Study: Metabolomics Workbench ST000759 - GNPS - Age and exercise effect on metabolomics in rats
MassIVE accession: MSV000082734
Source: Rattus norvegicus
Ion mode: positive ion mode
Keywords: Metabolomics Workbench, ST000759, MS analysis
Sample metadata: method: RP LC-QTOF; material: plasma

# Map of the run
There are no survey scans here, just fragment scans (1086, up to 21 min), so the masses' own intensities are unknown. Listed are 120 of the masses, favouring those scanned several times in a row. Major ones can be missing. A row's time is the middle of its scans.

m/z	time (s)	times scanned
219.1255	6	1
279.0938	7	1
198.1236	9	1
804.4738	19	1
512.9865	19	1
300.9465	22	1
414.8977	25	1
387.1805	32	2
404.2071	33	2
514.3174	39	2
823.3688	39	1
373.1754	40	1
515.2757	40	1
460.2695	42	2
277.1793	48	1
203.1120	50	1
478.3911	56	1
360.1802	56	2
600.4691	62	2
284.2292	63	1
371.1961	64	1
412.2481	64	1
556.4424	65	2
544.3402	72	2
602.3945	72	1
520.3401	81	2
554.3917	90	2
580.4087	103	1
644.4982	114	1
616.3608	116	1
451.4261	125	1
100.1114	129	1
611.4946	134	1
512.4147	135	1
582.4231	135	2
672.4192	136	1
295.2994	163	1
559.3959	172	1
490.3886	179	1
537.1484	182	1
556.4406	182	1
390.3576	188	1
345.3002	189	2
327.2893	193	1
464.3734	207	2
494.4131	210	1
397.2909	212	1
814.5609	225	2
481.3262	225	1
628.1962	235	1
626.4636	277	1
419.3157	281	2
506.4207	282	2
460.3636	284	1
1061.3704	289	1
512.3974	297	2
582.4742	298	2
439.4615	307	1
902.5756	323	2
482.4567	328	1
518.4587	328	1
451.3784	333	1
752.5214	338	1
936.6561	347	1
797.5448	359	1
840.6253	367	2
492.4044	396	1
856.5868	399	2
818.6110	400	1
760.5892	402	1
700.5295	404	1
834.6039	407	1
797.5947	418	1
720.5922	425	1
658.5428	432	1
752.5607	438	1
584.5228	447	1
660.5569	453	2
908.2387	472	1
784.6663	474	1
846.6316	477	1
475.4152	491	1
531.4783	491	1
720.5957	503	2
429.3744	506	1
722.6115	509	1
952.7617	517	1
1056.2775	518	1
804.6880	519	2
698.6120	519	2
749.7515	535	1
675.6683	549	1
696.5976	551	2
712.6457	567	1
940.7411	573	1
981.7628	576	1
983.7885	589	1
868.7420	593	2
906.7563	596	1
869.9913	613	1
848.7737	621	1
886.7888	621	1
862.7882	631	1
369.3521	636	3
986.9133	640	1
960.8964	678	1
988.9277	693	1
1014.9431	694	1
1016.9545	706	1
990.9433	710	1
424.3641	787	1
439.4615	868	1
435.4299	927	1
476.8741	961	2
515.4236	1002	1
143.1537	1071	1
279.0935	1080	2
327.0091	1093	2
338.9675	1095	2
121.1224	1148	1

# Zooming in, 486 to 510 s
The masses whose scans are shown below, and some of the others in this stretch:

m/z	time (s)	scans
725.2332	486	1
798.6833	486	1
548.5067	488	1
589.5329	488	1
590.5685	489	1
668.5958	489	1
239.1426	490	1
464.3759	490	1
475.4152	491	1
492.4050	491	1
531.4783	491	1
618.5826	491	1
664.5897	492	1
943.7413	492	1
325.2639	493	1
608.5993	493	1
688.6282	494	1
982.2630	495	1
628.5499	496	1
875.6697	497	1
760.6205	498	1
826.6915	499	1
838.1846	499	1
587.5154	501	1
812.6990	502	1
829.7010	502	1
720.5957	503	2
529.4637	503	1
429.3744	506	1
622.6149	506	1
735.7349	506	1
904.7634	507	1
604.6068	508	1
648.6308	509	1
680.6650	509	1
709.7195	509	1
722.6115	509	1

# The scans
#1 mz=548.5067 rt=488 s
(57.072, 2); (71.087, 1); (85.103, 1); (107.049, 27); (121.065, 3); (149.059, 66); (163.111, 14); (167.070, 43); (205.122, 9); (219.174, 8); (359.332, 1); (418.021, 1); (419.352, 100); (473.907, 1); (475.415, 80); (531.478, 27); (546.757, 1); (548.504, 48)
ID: Likely Irganox 1076, CCCCCCCCCCCCCCCCCCOC(=O)CCc1cc(C(C)(C)C)c(O)c(C(C)(C)C)c1 or a close isomer (C35H62O3, [M+NH4]+).
Assigned peaks:
- 548.504: C35H66NO3+ precursor
- 531.478: C35H63O3+ (loss of NH3)
- 475.415: C31H55O3+ (loss of C4H11N)
- 419.352: C27H47O3+
- 219.174: C15H23O+
- 205.122: C13H17O2+
- 167.070: C9H11O3+
- 163.111: C11H15O+
- 149.059: C9H9O2+
- 107.049: C7H7O+
Structure candidates for C35H62O3 [M+NH4]+, most likely first:
- Irganox 1076, CCCCCCCCCCCCCCCCCCOC(=O)CCc1cc(C(C)(C)C)c(O)c(C(C)(C)C)c1, p=0.41
- not listed, p=0.59

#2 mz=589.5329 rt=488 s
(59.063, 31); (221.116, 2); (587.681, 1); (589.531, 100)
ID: Ion formula C37H69N2O3+; adduct and structure open. Another ion of the same compound would help confirm this.

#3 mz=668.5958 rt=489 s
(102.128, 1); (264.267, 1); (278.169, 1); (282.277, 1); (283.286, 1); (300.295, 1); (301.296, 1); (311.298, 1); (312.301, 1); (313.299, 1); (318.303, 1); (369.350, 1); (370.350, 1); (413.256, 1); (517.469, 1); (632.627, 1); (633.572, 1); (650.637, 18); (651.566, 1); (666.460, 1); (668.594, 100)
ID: Ion formula C42H79NNaO3+; adduct and structure open. Another ion of the same compound would help confirm this.

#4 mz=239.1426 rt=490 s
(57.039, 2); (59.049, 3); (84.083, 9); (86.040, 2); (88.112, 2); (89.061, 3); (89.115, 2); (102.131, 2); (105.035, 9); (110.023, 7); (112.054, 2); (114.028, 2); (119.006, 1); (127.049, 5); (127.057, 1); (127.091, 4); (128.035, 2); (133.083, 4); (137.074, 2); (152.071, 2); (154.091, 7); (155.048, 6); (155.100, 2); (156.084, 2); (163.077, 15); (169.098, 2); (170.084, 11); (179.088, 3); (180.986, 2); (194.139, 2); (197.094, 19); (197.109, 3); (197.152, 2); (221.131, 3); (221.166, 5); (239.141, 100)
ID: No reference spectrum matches. Formula: undetermined. Neutral losses: H2O to 221.131. Fragments with one fitting formula: 89.061 C4H9O2+, 88.112 C5H14N+, 59.049 C3H7O+. Commonly read as 89.061 (polyethylene glycol unit), though other structures fit.

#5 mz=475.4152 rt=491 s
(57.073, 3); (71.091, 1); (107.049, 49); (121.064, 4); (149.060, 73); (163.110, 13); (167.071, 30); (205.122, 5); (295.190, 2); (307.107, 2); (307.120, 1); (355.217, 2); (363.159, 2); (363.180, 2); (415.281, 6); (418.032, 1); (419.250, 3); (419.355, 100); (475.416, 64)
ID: Tentatively octadecyl 3-(3-tert-butyl-4-hydroxyphenyl)propanoate, CCCCCCCCCCCCCCCCCCOC(=O)CCc1ccc(O)c(C(C)(C)C)c1 or a related isomer (C31H54O3, [M+H]+).
Assigned peaks:
- 475.416: C31H55O3+ precursor
- 419.355: C27H47O3+ (loss of C4H8)
- 205.122: C13H17O2+
- 167.071: C9H11O3+
- 149.060: C9H9O2+
- 107.049: C7H7O+

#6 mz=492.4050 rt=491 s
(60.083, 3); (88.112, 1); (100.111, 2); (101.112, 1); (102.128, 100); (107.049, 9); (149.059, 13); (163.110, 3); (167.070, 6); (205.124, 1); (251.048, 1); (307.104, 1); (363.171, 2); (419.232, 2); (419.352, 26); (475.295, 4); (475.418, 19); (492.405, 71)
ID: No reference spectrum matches. Ranked ion formulas (unconfirmed): C30H54NO4+, score 0.80. Top candidate: [M+H]+ of C30H53NO4. Assuming C30H54NO4+: peaks explained: 419.352 C27H47O3+, 167.070 C9H11O3+, 149.059 C9H9O2+, 107.049 C7H7O+, 102.128 C6H16N+.

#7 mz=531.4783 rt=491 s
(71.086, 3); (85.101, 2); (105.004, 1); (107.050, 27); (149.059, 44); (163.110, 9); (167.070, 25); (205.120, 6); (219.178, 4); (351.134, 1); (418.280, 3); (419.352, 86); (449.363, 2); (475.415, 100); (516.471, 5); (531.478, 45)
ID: Comes out with scan 1, and the two masses fit one molecule, C35H62O3, as [M+NH4]+ there and [M+H]+ here. Likely Irganox 1076, CCCCCCCCCCCCCCCCCCOC(=O)CCc1cc(C(C)(C)C)c(O)c(C(C)(C)C)c1 or a close isomer (C35H62O3, [M+H]+).
Assigned peaks:
- 531.478: C35H63O3+ precursor
- 475.415: C31H55O3+ (loss of C4H8)
- 419.352: C27H47O3+
- 167.070: C9H11O3+
- 149.059: C9H9O2+
- 107.050: C7H7O+

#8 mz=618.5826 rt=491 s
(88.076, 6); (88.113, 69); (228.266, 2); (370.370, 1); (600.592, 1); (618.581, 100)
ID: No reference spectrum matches. Ranked ion formulas (unconfirmed): C40H76NO3+, score 0.75. Assuming C40H76NO3+: fragment formulas: 88.113 C5H14N+, 88.076 C4H10NO+.

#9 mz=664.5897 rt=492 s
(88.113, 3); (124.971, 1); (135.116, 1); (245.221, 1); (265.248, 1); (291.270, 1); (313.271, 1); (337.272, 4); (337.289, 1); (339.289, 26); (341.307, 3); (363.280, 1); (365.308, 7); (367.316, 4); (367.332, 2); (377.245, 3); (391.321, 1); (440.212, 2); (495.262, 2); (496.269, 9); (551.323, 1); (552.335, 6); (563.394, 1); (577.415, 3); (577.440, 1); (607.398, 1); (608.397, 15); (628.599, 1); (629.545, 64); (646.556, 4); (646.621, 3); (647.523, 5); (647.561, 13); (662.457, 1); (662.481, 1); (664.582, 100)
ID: DG 18:1_20:2, C41H74O5, [M+NH4]+; diacylglycerol by its class-specific fragments.
Assigned peaks:
- 664.582: C41H78NO5+ precursor
- 647.561: C41H75O5+ (loss of NH3)
- 339.289: C21H39O3+
- 337.272: C21H37O3+
- 88.113: C5H14N+

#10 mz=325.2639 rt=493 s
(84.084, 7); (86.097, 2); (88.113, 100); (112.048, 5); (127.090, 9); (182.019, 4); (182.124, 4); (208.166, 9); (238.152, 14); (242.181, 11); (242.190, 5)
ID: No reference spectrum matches. Ranked ion formulas (unconfirmed): C22H33N2+, score 0.29. Fragments with one fitting formula: 88.113 C5H14N+.

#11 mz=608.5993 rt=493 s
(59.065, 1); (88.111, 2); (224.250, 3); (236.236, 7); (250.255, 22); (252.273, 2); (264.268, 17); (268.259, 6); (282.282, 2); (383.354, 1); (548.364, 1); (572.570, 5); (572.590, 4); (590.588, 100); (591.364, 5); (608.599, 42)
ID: Likely formula C39H77NO3 ([M+H]+, ion C39H78NO3+).
Assigned peaks:
- 608.599: C39H78NO3+ precursor
- 590.588: C39H76NO2+ (loss of H2O)
- 264.268: C18H34N+
- 236.236: C16H30N+

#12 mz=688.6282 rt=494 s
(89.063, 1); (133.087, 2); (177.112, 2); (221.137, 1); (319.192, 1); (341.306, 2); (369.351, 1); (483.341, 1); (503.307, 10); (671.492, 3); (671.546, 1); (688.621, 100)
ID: Tentative composition C42H83NNaO4+. Another ion of the same compound would help confirm this.

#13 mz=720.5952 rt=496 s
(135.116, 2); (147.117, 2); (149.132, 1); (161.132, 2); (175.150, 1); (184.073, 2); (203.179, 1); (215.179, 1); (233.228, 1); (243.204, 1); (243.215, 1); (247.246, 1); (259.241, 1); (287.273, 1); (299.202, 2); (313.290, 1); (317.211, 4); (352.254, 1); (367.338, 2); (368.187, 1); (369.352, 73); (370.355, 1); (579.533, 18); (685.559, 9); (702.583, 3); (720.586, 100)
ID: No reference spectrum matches. Ranked ion formulas (unconfirmed): C40H83NO7P+, score 0.36; C47H78NO4+, score 0.35; C40H82NO9+, score 0.26. Neutral losses: H2O + NH3 to 685.559.

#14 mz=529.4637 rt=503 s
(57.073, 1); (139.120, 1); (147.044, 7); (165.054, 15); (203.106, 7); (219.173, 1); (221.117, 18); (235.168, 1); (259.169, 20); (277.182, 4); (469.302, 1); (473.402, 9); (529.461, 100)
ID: Tentatively CCCCCCCCCCCCCCCCCCOC(=O)C=Cc1cc(C(C)(C)C)c(O)c(C(C)(C)C)c1 or a related isomer (C35H60O3, [M+H]+).
Assigned peaks:
- 529.461: C35H61O3+ precursor
- 473.402: C31H53O3+ (loss of C4H8)
- 277.182: C17H25O3+
- 259.169: C17H23O2+
- 235.168: C15H23O2+
- 221.117: C13H17O3+
- 203.106: C13H15O2+
- 165.054: C9H9O3+
- 147.044: C9H7O2+

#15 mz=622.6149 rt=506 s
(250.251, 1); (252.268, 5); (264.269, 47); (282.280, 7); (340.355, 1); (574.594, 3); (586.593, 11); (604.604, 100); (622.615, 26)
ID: The fragments point to ceramide: Cer 18:1;O2/22:0, C40H79NO3, [M+H]+.
Assigned peaks:
- 622.615: C40H80NO3+ precursor
- 604.604: C40H78NO2+ (loss of H2O)
- 586.593: C40H76NO+ (loss of 2 H2O)
- 282.280: C18H36NO+
- 264.269: C18H34N+
- 252.268: C17H34N+

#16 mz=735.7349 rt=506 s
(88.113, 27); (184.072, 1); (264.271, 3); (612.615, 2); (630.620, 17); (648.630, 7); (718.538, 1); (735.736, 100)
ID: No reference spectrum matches. Ranked ion formulas (unconfirmed): C47H95N2O3+, score 0.19. Fragments with one fitting formula: 88.113 C5H14N+.

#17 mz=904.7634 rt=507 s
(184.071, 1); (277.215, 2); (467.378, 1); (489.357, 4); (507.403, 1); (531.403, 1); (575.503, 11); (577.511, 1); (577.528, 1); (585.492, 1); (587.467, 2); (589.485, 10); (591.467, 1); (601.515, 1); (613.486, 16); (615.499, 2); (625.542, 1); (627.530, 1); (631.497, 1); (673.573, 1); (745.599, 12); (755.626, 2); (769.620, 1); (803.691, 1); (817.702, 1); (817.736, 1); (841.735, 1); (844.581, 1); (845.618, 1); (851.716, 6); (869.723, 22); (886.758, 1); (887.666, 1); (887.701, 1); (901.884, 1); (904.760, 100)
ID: Likely formula C55H98O8 ([M+NH4]+, ion C55H102NO8+).
Assigned peaks:
- 904.760: C55H102NO8+ precursor
- 869.723: C55H97O7+ (loss of H2O + NH3)
- 851.716: C55H95O6+ (loss of 2 H2O + NH3)
- 803.691: C54H91O4+
- 745.599: C46H81O7+
- 673.573: C43H77O5+
- 631.497: C39H67O6+
- 625.542: C38H73O6+
- 615.499: C39H67O5+
- 589.485: C37H65O5+
- 587.467: C37H63O5+
- 575.503: C37H67O4+
- 489.357: C30H49O5+
- 277.215: C18H29O2+

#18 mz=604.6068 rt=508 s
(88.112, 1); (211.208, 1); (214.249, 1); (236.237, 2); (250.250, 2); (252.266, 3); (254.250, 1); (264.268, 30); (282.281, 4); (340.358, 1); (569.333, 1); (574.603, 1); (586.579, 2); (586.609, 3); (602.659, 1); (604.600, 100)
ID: Comes out with scan 15, and the two masses fit one molecule, C40H79NO3, as [M+H]+ there and [M+H-H2O]+ here. The ion is then C40H78NO2+.
Assigned peaks:
- 604.600: C40H78NO2+ precursor
- 282.281: C18H36NO+
- 264.268: C18H34N+
- 236.237: C16H30N+

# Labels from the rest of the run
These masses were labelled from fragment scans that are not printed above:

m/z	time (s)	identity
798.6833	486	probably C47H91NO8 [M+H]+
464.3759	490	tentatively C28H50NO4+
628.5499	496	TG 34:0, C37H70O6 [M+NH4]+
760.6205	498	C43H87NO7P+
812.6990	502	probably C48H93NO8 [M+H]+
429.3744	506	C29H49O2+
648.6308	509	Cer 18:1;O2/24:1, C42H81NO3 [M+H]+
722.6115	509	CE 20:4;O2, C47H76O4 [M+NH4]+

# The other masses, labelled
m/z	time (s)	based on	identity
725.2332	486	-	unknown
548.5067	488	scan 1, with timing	probably [M+NH4]+ of the molecule that gives 531.4783 (likely Irganox 1076 or an isomer), usually a lab contaminant
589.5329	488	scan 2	probably C37H69N2O3+
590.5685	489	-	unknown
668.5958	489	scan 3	probably C42H79NNaO3+
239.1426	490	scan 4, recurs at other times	unknown (perhaps background, or a peak's tail)
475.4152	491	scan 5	tentatively octadecyl 3-(3-tert-butyl-4-hydroxyphenyl)propanoate or an isomer, C31H54O3 [M+H]+, usually a lab contaminant
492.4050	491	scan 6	unknown
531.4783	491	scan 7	likely Irganox 1076 or an isomer, C35H62O3 [M+H]+, usually a lab contaminant
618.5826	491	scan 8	unknown
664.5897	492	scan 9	DG 18:1_20:2, C41H74O5 [M+NH4]+
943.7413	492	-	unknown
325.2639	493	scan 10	unknown
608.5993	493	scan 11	probably C39H77NO3 [M+H]+
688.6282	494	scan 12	tentatively C42H83NNaO4+
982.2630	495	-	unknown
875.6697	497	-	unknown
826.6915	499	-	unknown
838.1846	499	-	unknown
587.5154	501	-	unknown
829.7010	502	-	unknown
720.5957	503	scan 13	unknown
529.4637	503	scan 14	tentatively CCCCCCCCCCCCCCCCCCOC(=O)C=Cc1cc(C(C)(C)C)c(O)c(C(C)(C)C)c1 or an isomer, C35H60O3 [M+H]+, usually a lab contaminant
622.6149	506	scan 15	Cer 18:1;O2/22:0, C40H79NO3 [M+H]+
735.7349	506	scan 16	unknown
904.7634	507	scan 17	probably C55H98O8 [M+NH4]+
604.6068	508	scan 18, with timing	probably [M+H-H2O]+ of the molecule that gives 622.6149 (Cer 18:1;O2/22:0)
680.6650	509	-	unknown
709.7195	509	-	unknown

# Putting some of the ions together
- At 491 s, 2 masses probably come from one molecule, likely Irganox 1076 or an isomer (C35H62O3), usually a lab contaminant: 531.4783 [M+H]+ and 548.5067 [M+NH4]+.
- At 506 s, 2 masses probably come from one molecule, Cer 18:1;O2/22:0 (C40H79NO3): 622.6149 [M+H]+ and 604.6068 [M+H-H2O]+.